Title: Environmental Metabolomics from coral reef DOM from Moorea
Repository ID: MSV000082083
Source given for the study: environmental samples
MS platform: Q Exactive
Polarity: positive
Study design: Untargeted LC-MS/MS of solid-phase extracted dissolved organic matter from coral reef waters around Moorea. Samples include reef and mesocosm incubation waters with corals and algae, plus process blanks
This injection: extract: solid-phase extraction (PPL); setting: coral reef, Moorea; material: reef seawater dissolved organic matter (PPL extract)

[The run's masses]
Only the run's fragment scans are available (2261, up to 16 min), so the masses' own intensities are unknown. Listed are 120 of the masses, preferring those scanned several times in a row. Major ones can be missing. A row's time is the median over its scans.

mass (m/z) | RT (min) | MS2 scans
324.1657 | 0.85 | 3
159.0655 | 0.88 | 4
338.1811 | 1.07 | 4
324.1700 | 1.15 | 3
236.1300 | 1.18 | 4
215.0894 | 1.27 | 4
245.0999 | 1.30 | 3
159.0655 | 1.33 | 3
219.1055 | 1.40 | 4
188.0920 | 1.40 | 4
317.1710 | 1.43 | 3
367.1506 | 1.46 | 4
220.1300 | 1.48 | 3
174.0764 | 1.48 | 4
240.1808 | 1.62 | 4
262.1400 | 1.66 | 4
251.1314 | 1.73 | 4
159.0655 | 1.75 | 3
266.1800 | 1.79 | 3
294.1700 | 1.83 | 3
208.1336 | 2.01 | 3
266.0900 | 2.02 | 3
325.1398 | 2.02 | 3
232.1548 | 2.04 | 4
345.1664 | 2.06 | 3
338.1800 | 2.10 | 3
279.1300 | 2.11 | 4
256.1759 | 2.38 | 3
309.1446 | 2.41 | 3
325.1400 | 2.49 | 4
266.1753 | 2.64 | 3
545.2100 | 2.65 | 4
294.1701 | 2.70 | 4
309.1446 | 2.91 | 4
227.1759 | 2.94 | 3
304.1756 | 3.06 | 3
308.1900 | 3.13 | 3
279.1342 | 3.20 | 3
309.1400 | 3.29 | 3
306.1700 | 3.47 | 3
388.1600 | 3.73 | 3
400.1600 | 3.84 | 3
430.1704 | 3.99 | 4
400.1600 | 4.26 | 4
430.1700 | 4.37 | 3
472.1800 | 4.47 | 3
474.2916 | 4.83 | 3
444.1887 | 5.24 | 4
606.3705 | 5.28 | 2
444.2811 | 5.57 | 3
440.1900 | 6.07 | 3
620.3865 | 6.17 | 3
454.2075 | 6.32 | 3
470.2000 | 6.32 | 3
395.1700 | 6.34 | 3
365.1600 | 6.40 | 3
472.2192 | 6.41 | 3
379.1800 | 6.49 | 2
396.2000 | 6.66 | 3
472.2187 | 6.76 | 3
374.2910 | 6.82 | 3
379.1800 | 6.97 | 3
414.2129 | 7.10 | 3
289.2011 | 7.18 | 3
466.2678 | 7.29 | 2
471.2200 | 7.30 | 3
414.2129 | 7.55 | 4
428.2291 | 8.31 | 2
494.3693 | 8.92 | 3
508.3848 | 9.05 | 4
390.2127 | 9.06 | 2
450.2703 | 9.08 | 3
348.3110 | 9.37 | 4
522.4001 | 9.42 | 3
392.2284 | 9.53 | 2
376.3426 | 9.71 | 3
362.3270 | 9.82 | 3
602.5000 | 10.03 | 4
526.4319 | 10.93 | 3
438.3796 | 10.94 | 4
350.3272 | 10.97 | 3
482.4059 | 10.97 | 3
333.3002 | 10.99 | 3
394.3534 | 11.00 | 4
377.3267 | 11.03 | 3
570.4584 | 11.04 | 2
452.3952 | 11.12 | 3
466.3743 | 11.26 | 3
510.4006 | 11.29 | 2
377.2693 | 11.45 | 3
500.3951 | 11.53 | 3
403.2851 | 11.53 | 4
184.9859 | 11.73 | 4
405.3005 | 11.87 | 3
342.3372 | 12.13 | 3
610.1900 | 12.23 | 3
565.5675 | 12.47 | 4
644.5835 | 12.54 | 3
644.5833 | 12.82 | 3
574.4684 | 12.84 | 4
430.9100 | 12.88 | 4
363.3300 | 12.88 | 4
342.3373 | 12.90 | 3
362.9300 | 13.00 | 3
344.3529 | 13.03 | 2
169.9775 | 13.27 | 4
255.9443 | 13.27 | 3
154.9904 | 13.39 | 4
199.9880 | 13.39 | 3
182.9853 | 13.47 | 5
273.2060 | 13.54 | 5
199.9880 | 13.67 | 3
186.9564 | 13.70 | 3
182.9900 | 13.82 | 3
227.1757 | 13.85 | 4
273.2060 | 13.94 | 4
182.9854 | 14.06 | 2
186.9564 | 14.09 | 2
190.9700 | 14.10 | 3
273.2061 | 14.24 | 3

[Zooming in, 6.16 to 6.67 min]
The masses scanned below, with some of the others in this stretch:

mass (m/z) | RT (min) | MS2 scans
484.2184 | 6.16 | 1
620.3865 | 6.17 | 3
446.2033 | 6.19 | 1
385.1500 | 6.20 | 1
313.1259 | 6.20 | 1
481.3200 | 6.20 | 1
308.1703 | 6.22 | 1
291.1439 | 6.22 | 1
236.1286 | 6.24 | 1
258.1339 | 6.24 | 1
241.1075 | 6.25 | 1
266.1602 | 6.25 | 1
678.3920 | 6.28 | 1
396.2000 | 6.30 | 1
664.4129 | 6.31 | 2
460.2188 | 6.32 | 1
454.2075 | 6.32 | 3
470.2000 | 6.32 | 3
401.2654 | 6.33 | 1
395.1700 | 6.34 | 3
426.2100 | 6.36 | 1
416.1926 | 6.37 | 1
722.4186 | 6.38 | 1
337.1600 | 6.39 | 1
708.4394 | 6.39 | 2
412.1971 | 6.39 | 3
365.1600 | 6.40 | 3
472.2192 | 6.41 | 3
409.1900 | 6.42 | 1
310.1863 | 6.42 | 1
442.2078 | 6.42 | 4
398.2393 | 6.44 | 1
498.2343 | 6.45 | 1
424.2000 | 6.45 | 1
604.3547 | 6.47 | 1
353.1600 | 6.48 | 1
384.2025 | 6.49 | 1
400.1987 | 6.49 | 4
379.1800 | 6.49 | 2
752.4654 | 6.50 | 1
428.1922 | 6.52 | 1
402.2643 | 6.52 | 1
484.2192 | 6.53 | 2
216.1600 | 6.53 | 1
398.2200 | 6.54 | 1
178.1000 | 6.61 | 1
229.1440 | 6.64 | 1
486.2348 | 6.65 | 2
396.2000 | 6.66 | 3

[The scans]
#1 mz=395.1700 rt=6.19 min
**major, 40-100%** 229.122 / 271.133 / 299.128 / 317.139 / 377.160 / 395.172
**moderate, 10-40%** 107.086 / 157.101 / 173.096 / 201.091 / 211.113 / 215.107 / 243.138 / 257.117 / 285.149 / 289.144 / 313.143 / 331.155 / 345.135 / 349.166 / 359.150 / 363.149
The ion is C20H27O8+. Confidence 1.00.
Peaks:
m/z 395.172 precursor
m/z 377.160 C20H25O7+ (H2O lost)
m/z 359.150 C20H23O6+ (2 H2O lost)
m/z 349.166 C19H25O6+ (CH2O2 lost)
m/z 345.135 C19H21O6+
m/z 331.155 C19H23O5+ (CH2O2 + H2O lost)
m/z 317.139 C18H21O5+ (C2H6O3 lost)
m/z 313.143 C19H21O4+
m/z 299.128 C18H19O4+
m/z 289.144 C17H21O4+
m/z 285.149 C18H21O3+
m/z 271.133 C17H19O3+
m/z 257.117 C16H17O3+
m/z 243.138 C16H19O2+
m/z 229.122 C15H17O2+
m/z 215.107 C14H15O2+
m/z 211.113 C15H15O+
m/z 201.091 C13H13O2+
m/z 173.096 C12H13O+
m/z 157.101 C12H13+
m/z 107.086 C8H11+

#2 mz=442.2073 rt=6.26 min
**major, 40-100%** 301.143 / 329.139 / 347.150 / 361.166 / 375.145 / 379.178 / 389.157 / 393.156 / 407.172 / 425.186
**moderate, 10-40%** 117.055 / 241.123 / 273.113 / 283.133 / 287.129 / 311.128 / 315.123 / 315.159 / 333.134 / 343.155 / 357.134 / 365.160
C21H32NO9+; most likely C21H28O9 as [M+NH4]+. No structure assigned. Confidence 0.98.
Peaks:
m/z 407.172 C21H27O8+ (H2O + NH3 lost)
m/z 393.156 C20H25O8+
m/z 375.145 C20H23O7+
m/z 365.160 C19H25O7+ (C2H7NO2 lost)
m/z 361.166 C20H25O6+
m/z 357.134 C20H21O6+
m/z 347.150 C19H23O6+
m/z 343.155 C20H23O5+
m/z 333.134 C18H21O6+
m/z 329.139 C19H21O5+
m/z 315.159 C19H23O4+
m/z 315.123 C18H19O5+
m/z 311.128 C19H19O4+
m/z 301.143 C18H21O4+
m/z 283.133 C18H19O3+
m/z 241.123 C16H17O2+
m/z 117.055 C5H9O3+

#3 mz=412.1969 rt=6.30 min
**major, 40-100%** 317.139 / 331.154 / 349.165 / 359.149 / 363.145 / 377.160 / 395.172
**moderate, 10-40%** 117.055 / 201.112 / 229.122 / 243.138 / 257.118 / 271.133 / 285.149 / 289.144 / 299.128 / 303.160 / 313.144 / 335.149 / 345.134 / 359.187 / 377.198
C20H30NO8+; most likely C20H26O8 as [M+NH4]+. No structure assigned. Confidence 0.96.
Peaks:
m/z 395.172 C20H27O8+ (NH3 lost)
m/z 377.160 C20H25O7+ (H2O + NH3 lost)
m/z 363.145 C19H23O7+
m/z 359.149 C20H23O6+ (2 H2O + NH3 lost)
m/z 349.165 C19H25O6+ (CH5NO2 lost)
m/z 345.134 C19H21O6+
m/z 335.149 C18H23O6+ (C2H7NO2 lost)
m/z 331.154 C19H23O5+
m/z 317.139 C18H21O5+
m/z 313.144 C19H21O4+
m/z 303.160 C18H23O4+
m/z 299.128 C18H19O4+
m/z 289.144 C17H21O4+
m/z 285.149 C18H21O3+
m/z 271.133 C17H19O3+
m/z 243.138 C16H19O2+
m/z 229.122 C15H17O2+
m/z 201.112 C10H17O4+
m/z 117.055 C5H9O3+

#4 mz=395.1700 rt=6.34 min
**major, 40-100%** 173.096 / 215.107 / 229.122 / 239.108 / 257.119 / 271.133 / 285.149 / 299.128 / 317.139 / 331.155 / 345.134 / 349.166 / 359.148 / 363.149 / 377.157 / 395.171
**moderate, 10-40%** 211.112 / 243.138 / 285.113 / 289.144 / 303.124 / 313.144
The ion is C20H27O8+. Confidence 1.00.
Peaks:
m/z 395.171 precursor
m/z 359.148 C20H23O6+ (2 H2O lost)
m/z 349.166 C19H25O6+ (CH2O2 lost)
m/z 345.134 C19H21O6+
m/z 331.155 C19H23O5+ (CH2O2 + H2O lost)
m/z 317.139 C18H21O5+ (C2H6O3 lost)
m/z 313.144 C19H21O4+
m/z 303.124 C17H19O5+ (C3H8O3 lost)
m/z 299.128 C18H19O4+
m/z 289.144 C17H21O4+
m/z 285.149 C18H21O3+
m/z 285.113 C17H17O4+
m/z 271.133 C17H19O3+
m/z 257.119 C16H17O3+
m/z 243.138 C16H19O2+
m/z 229.122 C15H17O2+
m/z 215.107 C14H15O2+
m/z 211.112 C15H15O+
m/z 173.096 C12H13O+

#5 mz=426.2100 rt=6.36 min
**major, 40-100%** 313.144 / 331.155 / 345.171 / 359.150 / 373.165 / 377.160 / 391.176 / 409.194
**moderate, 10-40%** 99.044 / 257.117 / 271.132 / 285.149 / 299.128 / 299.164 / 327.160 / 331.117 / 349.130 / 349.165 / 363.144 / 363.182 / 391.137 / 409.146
C21H32NO8+; most likely C21H28O8 as [M+NH4]+. No structure assigned. Confidence 0.97.
Peaks:
m/z 391.176 C21H27O7+ (H2O + NH3 lost)
m/z 377.160 C20H25O7+
m/z 373.165 C21H25O6+ (2 H2O + NH3 lost)
m/z 363.182 C20H27O6+ (CH5NO2 lost)
m/z 363.144 C19H23O7+
m/z 359.150 C20H23O6+
m/z 349.165 C19H25O6+ (C2H7NO2 lost)
m/z 349.130 C18H21O7+
m/z 345.171 C20H25O5+
m/z 331.155 C19H23O5+
m/z 331.117 C18H19O6+
m/z 327.160 C20H23O4+
m/z 313.144 C19H21O4+
m/z 299.164 C19H23O3+
m/z 299.128 C18H19O4+
m/z 285.149 C18H21O3+
m/z 99.044 C5H7O2+

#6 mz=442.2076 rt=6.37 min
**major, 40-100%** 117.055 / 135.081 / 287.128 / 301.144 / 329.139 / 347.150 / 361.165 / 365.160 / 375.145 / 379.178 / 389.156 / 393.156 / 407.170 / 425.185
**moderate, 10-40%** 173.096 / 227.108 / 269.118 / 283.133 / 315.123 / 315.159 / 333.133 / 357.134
C21H32NO9+; most likely C21H28O9 as [M+NH4]+. No structure assigned. Confidence 0.96.
Peaks:
m/z 407.170 C21H27O8+ (H2O + NH3 lost)
m/z 393.156 C20H25O8+
m/z 375.145 C20H23O7+
m/z 365.160 C19H25O7+ (C2H7NO2 lost)
m/z 361.165 C20H25O6+
m/z 357.134 C20H21O6+
m/z 347.150 C19H23O6+
m/z 333.133 C18H21O6+
m/z 329.139 C19H21O5+
m/z 315.159 C19H23O4+
m/z 315.123 C18H19O5+
m/z 301.144 C18H21O4+
m/z 283.133 C18H19O3+
m/z 227.108 C15H15O2+
m/z 173.096 C12H13O+
m/z 135.081 C9H11O+
m/z 117.055 C5H9O3+

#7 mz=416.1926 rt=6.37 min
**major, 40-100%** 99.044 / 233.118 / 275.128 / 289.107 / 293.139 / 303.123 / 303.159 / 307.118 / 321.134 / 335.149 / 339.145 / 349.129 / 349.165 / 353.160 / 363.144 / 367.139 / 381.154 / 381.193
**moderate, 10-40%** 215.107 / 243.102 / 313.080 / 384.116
The ion is C19H30NO9+. Confidence 1.00.
Peaks:
m/z 381.154 C19H25O8+ (H2O + NH3 lost)
m/z 367.139 C18H23O8+
m/z 363.144 C19H23O7+ (2 H2O + NH3 lost)
m/z 353.160 C18H25O7+ (CH5NO2 lost)
m/z 349.129 C18H21O7+
m/z 339.145 C17H23O7+ (C2H7NO2 lost)
m/z 335.149 C18H23O6+
m/z 321.134 C17H21O6+
m/z 313.080 C13H15NO8+•
m/z 307.118 C16H19O6+
m/z 303.159 C18H23O4+
m/z 303.123 C17H19O5+
m/z 293.139 C16H21O5+
m/z 289.107 C16H17O5+
m/z 275.128 C16H19O4+
m/z 233.118 C14H17O3+
m/z 215.107 C14H15O2+
m/z 99.044 C5H7O2+

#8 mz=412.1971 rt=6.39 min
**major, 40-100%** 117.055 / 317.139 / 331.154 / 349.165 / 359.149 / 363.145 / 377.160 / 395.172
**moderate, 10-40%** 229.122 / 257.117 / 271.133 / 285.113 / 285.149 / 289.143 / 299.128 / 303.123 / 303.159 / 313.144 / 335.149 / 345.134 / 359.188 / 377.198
C20H30NO8+; most likely C20H26O8 as [M+NH4]+. No structure assigned. Confidence 0.97.
Peaks:
m/z 395.172 C20H27O8+ (NH3 lost)
m/z 377.160 C20H25O7+ (H2O + NH3 lost)
m/z 363.145 C19H23O7+
m/z 359.149 C20H23O6+ (2 H2O + NH3 lost)
m/z 349.165 C19H25O6+ (CH5NO2 lost)
m/z 345.134 C19H21O6+
m/z 335.149 C18H23O6+ (C2H7NO2 lost)
m/z 331.154 C19H23O5+
m/z 317.139 C18H21O5+
m/z 313.144 C19H21O4+
m/z 303.159 C18H23O4+
m/z 303.123 C17H19O5+
m/z 299.128 C18H19O4+
m/z 289.143 C17H21O4+
m/z 285.149 C18H21O3+
m/z 285.113 C17H17O4+
m/z 271.133 C17H19O3+
m/z 229.122 C15H17O2+
m/z 117.055 C5H9O3+

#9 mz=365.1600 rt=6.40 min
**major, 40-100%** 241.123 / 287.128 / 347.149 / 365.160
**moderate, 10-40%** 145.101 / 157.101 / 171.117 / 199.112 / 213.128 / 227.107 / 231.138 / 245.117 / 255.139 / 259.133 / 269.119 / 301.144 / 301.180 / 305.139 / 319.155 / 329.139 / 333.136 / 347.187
The ion is C19H25O7+. Confidence 1.00.
Peaks:
m/z 365.160 precursor
m/z 347.149 C19H23O6+ (H2O lost)
m/z 329.139 C19H21O5+ (2 H2O lost)
m/z 319.155 C18H23O5+ (CH2O2 lost)
m/z 305.139 C17H21O5+ (C2H4O2 lost)
m/z 301.144 C18H21O4+ (CH2O2 + H2O lost)
m/z 287.128 C17H19O4+ (C2H6O3 lost)
m/z 259.133 C16H19O3+
m/z 255.139 C17H19O2+
m/z 245.117 C15H17O3+
m/z 241.123 C16H17O2+
m/z 231.138 C15H19O2+
m/z 227.107 C15H15O2+
m/z 213.128 C15H17O+
m/z 199.112 C14H15O+
m/z 171.117 C13H15+
m/z 157.101 C12H13+
m/z 145.101 C11H13+

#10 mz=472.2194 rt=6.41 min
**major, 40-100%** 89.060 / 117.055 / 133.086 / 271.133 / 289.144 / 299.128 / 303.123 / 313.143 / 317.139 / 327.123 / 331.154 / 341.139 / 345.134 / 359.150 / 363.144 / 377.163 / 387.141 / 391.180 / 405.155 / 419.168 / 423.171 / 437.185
C22H34NO10+; most likely C22H30O10 as [M+NH4]+. No structure assigned. Confidence 0.95.
Peaks:
m/z 405.155 C21H25O8+
m/z 363.144 C19H23O7+
m/z 359.150 C20H23O6+
m/z 345.134 C19H21O6+
m/z 341.139 C20H21O5+
m/z 331.154 C19H23O5+
m/z 327.123 C19H19O5+
m/z 313.143 C19H21O4+
m/z 289.144 C17H21O4+
m/z 133.086 C6H13O3+
m/z 117.055 C5H9O3+
m/z 89.060 C4H9O2+

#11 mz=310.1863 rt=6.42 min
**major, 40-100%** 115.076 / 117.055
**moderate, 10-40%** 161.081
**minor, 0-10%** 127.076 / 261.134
Ion formula probably C13H28NO7+. Confidence 0.81.
Peaks:
m/z 161.081 C7H13O4+
m/z 117.055 C5H9O3+
m/z 115.076 C6H11O2+

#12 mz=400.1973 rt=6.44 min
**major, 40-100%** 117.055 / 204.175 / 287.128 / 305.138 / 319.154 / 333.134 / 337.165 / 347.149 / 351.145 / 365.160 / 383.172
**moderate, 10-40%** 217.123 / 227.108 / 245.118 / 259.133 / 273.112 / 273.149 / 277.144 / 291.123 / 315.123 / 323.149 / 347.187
The ion is C19H30NO8+. Confidence 1.00.
Peaks:
m/z 383.172 C19H27O8+ (NH3 lost)
m/z 365.160 C19H25O7+ (H2O + NH3 lost)
m/z 351.145 C18H23O7+
m/z 347.149 C19H23O6+ (2 H2O + NH3 lost)
m/z 337.165 C18H25O6+ (CH5NO2 lost)
m/z 333.134 C18H21O6+
m/z 323.149 C17H23O6+ (C2H7NO2 lost)
m/z 319.154 C18H23O5+
m/z 315.123 C18H19O5+
m/z 305.138 C17H21O5+
m/z 291.123 C16H19O5+
m/z 287.128 C17H19O4+
m/z 277.144 C16H21O4+
m/z 273.149 C17H21O3+
m/z 273.112 C16H17O4+
m/z 259.133 C16H19O3+
m/z 217.123 C14H17O2+
m/z 204.175 C14H22N+
m/z 117.055 C5H9O3+

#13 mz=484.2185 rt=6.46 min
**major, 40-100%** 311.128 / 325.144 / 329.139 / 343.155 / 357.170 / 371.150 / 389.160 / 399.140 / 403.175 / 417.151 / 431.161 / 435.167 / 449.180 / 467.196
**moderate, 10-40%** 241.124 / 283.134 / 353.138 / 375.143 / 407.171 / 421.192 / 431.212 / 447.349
C23H34NO10+; most likely C23H30O10 as [M+NH4]+. No structure assigned. Confidence 0.91.
Peaks:
m/z 449.180 C23H29O9+ (H2O + NH3 lost)
m/z 435.167 C22H27O9+
m/z 407.171 C21H27O8+ (C2H7NO2 lost)
m/z 403.175 C22H27O7+
m/z 389.160 C21H25O7+
m/z 375.143 C20H23O7+
m/z 371.150 C21H23O6+
m/z 357.170 C21H25O5+
m/z 353.138 C21H21O5+
m/z 343.155 C20H23O5+
m/z 325.144 C20H21O4+
m/z 241.124 C16H17O2+

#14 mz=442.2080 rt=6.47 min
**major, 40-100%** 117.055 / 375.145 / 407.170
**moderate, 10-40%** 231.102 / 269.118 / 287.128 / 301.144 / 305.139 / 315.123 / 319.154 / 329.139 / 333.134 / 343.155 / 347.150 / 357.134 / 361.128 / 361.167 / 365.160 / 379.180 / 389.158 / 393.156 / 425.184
C21H32NO9+; most likely C21H28O9 as [M+NH4]+. No structure assigned. Confidence 0.97.
Peaks:
m/z 407.170 C21H27O8+ (H2O + NH3 lost)
m/z 393.156 C20H25O8+
m/z 375.145 C20H23O7+
m/z 365.160 C19H25O7+ (C2H7NO2 lost)
m/z 361.128 C19H21O7+
m/z 357.134 C20H21O6+
m/z 347.150 C19H23O6+
m/z 343.155 C20H23O5+
m/z 333.134 C18H21O6+
m/z 329.139 C19H21O5+
m/z 319.154 C18H23O5+
m/z 315.123 C18H19O5+
m/z 305.139 C17H21O5+
m/z 301.144 C18H21O4+
m/z 231.102 C14H15O3+
m/z 117.055 C5H9O3+

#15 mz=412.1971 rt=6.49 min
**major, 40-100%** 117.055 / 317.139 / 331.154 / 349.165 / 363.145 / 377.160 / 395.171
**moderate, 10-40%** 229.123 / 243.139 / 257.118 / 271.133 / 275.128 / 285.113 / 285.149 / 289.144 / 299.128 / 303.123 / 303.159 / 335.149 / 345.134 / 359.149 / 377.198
C20H30NO8+; most likely C20H26O8 as [M+NH4]+. No structure assigned. Confidence 0.97.
Peaks:
m/z 395.171 C20H27O8+ (NH3 lost)
m/z 377.160 C20H25O7+ (H2O + NH3 lost)
m/z 363.145 C19H23O7+
m/z 359.149 C20H23O6+ (2 H2O + NH3 lost)
m/z 349.165 C19H25O6+ (CH5NO2 lost)
m/z 345.134 C19H21O6+
m/z 335.149 C18H23O6+ (C2H7NO2 lost)
m/z 331.154 C19H23O5+
m/z 317.139 C18H21O5+
m/z 303.159 C18H23O4+
m/z 303.123 C17H19O5+
m/z 299.128 C18H19O4+
m/z 289.144 C17H21O4+
m/z 285.149 C18H21O3+
m/z 285.113 C17H17O4+
m/z 275.128 C16H19O4+
m/z 271.133 C17H19O3+
m/z 243.139 C16H19O2+
m/z 229.123 C15H17O2+
m/z 117.055 C5H9O3+

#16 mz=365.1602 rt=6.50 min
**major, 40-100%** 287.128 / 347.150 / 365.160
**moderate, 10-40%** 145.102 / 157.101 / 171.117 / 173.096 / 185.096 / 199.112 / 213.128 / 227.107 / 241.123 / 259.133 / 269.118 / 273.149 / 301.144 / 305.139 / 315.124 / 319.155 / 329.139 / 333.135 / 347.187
The ion is C19H25O7+. Confidence 1.00.
Peaks:
m/z 365.160 precursor
m/z 347.150 C19H23O6+ (H2O lost)
m/z 333.135 C18H21O6+ (CH4O lost)
m/z 329.139 C19H21O5+ (2 H2O lost)
m/z 319.155 C18H23O5+ (CH2O2 lost)
m/z 315.124 C18H19O5+
m/z 305.139 C17H21O5+ (C2H4O2 lost)
m/z 301.144 C18H21O4+ (CH2O2 + H2O lost)
m/z 287.128 C17H19O4+ (C2H6O3 lost)
m/z 273.149 C17H21O3+ (C2H4O4 lost)
m/z 269.118 C17H17O3+
m/z 259.133 C16H19O3+
m/z 241.123 C16H17O2+
m/z 227.107 C15H15O2+
m/z 213.128 C15H17O+
m/z 199.112 C14H15O+
m/z 185.096 C13H13O+
m/z 173.096 C12H13O+
m/z 171.117 C13H15+
m/z 157.101 C12H13+
m/z 145.102 C11H13+

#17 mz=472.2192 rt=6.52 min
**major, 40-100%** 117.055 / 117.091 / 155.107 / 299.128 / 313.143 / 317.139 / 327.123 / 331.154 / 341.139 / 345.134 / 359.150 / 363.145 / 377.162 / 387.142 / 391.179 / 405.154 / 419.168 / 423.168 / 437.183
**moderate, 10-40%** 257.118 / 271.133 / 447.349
C22H34NO10+; most likely C22H30O10 as [M+NH4]+. No structure assigned. Confidence 0.96.
Peaks:
m/z 437.183 C22H29O9+ (H2O + NH3 lost)
m/z 405.154 C21H25O8+
m/z 363.145 C19H23O7+
m/z 359.150 C20H23O6+
m/z 345.134 C19H21O6+
m/z 341.139 C20H21O5+
m/z 331.154 C19H23O5+
m/z 327.123 C19H19O5+
m/z 313.143 C19H21O4+
m/z 257.118 C16H17O3+
m/z 155.107 C9H15O2+
m/z 117.091 C6H13O2+
m/z 117.055 C5H9O3+

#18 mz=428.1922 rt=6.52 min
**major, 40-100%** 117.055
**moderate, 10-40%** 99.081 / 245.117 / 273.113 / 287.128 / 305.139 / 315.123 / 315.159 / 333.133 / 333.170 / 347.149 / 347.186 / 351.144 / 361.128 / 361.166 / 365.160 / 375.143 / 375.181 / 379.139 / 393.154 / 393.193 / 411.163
C20H30NO9+; most likely C20H26O9 as [M+NH4]+. No structure assigned. Confidence 0.94.
Peaks:
m/z 393.154 C20H25O8+ (H2O + NH3 lost)
m/z 379.139 C19H23O8+
m/z 375.143 C20H23O7+ (2 H2O + NH3 lost)
m/z 365.160 C19H25O7+ (CH5NO2 lost)
m/z 361.128 C19H21O7+
m/z 351.144 C18H23O7+ (C2H7NO2 lost)
m/z 347.149 C19H23O6+
m/z 333.170 C19H25O5+ (CH5NO4 lost)
m/z 333.133 C18H21O6+
m/z 315.159 C19H23O4+
m/z 315.123 C18H19O5+
m/z 305.139 C17H21O5+
m/z 287.128 C17H19O4+
m/z 245.117 C15H17O3+
m/z 117.055 C5H9O3+
m/z 99.081 C6H11O+

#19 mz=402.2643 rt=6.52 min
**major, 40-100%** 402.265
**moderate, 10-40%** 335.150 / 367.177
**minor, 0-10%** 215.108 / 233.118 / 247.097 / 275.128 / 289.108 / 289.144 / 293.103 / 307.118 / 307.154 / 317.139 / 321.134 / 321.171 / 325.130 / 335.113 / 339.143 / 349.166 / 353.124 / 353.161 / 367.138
Unknown.

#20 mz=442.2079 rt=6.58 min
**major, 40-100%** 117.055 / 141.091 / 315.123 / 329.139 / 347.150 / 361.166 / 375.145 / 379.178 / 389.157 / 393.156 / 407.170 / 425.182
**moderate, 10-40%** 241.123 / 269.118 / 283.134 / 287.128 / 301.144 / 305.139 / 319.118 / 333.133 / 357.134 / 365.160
C21H32NO9+; most likely C21H28O9 as [M+NH4]+. No structure assigned. Confidence 0.98.
Peaks:
m/z 425.182 C21H29O9+ (NH3 lost)
m/z 407.170 C21H27O8+ (H2O + NH3 lost)
m/z 393.156 C20H25O8+
m/z 379.178 C20H27O7+ (CH5NO2 lost)
m/z 375.145 C20H23O7+
m/z 365.160 C19H25O7+ (C2H7NO2 lost)
m/z 361.166 C20H25O6+
m/z 357.134 C20H21O6+
m/z 347.150 C19H23O6+
m/z 333.133 C18H21O6+
m/z 329.139 C19H21O5+
m/z 315.123 C18H19O5+
m/z 305.139 C17H21O5+
m/z 301.144 C18H21O4+
m/z 283.134 C18H19O3+
m/z 241.123 C16H17O2+
m/z 141.091 C8H13O2+
m/z 117.055 C5H9O3+

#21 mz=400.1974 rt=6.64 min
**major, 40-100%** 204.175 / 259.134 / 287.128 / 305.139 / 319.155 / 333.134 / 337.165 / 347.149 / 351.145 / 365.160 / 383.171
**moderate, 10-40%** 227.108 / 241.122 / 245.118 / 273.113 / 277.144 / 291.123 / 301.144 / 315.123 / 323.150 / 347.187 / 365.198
The ion is C19H30NO8+. Confidence 1.00.
Peaks:
m/z 383.171 C19H27O8+ (NH3 lost)
m/z 365.160 C19H25O7+ (H2O + NH3 lost)
m/z 351.145 C18H23O7+
m/z 347.149 C19H23O6+ (2 H2O + NH3 lost)
m/z 337.165 C18H25O6+ (CH5NO2 lost)
m/z 333.134 C18H21O6+
m/z 323.150 C17H23O6+ (C2H7NO2 lost)
m/z 319.155 C18H23O5+
m/z 315.123 C18H19O5+
m/z 305.139 C17H21O5+
m/z 301.144 C18H21O4+
m/z 291.123 C16H19O5+
m/z 287.128 C17H19O4+
m/z 277.144 C16H21O4+
m/z 273.113 C16H17O4+
m/z 259.134 C16H19O3+
m/z 241.122 C16H17O2+
m/z 204.175 C14H22N+

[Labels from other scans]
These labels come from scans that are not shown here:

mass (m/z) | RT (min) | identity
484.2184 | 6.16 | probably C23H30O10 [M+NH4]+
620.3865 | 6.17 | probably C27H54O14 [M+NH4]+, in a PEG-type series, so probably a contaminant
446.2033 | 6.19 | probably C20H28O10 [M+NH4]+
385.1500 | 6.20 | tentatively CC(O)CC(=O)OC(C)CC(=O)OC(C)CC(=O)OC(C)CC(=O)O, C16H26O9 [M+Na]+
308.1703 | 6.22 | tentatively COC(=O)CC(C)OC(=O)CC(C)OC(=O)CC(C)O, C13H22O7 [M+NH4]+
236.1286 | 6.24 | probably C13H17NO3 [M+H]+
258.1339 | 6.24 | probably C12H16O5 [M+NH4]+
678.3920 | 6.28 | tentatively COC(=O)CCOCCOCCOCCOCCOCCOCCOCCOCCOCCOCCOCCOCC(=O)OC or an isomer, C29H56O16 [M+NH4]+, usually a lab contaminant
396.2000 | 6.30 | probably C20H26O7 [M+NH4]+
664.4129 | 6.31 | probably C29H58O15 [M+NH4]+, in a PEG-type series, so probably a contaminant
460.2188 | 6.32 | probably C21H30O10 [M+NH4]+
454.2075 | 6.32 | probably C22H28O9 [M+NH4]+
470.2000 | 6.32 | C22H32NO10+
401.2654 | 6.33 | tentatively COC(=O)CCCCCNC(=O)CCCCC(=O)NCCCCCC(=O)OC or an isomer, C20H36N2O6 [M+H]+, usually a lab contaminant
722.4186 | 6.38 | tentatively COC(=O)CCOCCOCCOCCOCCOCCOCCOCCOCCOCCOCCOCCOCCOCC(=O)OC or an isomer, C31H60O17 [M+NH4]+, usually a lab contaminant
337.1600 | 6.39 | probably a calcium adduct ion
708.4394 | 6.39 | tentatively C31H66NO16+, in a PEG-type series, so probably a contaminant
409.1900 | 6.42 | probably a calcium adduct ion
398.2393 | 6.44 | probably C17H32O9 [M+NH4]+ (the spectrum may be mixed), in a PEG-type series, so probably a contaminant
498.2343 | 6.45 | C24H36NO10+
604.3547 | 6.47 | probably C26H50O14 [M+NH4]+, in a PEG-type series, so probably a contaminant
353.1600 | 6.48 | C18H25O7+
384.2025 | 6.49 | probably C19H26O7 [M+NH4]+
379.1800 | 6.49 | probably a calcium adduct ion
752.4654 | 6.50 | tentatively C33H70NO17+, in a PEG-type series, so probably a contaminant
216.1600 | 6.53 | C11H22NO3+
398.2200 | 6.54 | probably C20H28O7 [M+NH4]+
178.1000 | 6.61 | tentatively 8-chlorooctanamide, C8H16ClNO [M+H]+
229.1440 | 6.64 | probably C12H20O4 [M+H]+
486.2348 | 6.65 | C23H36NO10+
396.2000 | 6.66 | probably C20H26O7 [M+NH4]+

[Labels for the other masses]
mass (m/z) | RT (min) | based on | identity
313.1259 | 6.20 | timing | probably [M+Na]+ of the molecule that gives 308.1703 (tentatively COC(=O)CC(C)OC(=O)CC(C)OC(=O)CC(C)O)
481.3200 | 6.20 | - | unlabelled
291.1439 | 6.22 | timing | probably [M+H]+ of the molecule that gives 308.1703 (tentatively COC(=O)CC(C)OC(=O)CC(C)OC(=O)CC(C)O)
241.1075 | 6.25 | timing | probably [M+H]+ of the molecule that gives 258.1339 (C12H16O5)
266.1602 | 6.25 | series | probably a PEG-type polymer or detergent, one of a series with steps of C2H4O
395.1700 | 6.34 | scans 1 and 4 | C20H27O8+
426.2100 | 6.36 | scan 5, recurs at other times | probably C21H28O8 [M+NH4]+ (perhaps background, or a peak's tail)
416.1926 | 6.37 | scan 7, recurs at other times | C19H30NO9+ (perhaps background, or a peak's tail)
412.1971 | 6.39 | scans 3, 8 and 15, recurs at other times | probably C20H26O8 [M+NH4]+ (perhaps background, or a peak's tail)
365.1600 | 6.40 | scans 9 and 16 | C19H25O7+
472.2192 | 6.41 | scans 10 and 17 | probably C22H30O10 [M+NH4]+
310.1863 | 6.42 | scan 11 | tentatively C13H28NO7+, in a PEG-type series, so probably a contaminant
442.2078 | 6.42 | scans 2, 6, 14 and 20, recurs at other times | probably C21H28O9 [M+NH4]+ (perhaps background, or a peak's tail)
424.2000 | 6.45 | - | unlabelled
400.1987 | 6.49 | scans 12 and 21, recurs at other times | C19H30NO8+ (perhaps background, or a peak's tail)
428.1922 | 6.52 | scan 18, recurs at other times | probably C20H26O9 [M+NH4]+ (perhaps background, or a peak's tail)
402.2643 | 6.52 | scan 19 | unlabelled
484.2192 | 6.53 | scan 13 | probably C23H30O10 [M+NH4]+

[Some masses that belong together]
- At 6.22 min, 3 masses probably come from one molecule, tentatively COC(=O)CC(C)OC(=O)CC(C)OC(=O)CC(C)O (C13H22O7): 308.1703 [M+NH4]+, 291.1439 [M+H]+ and 313.1259 [M+Na]+.
- At 6.24 min, 2 masses probably come from one molecule, C12H16O5: 258.1339 [M+NH4]+ and 241.1075 [M+H]+.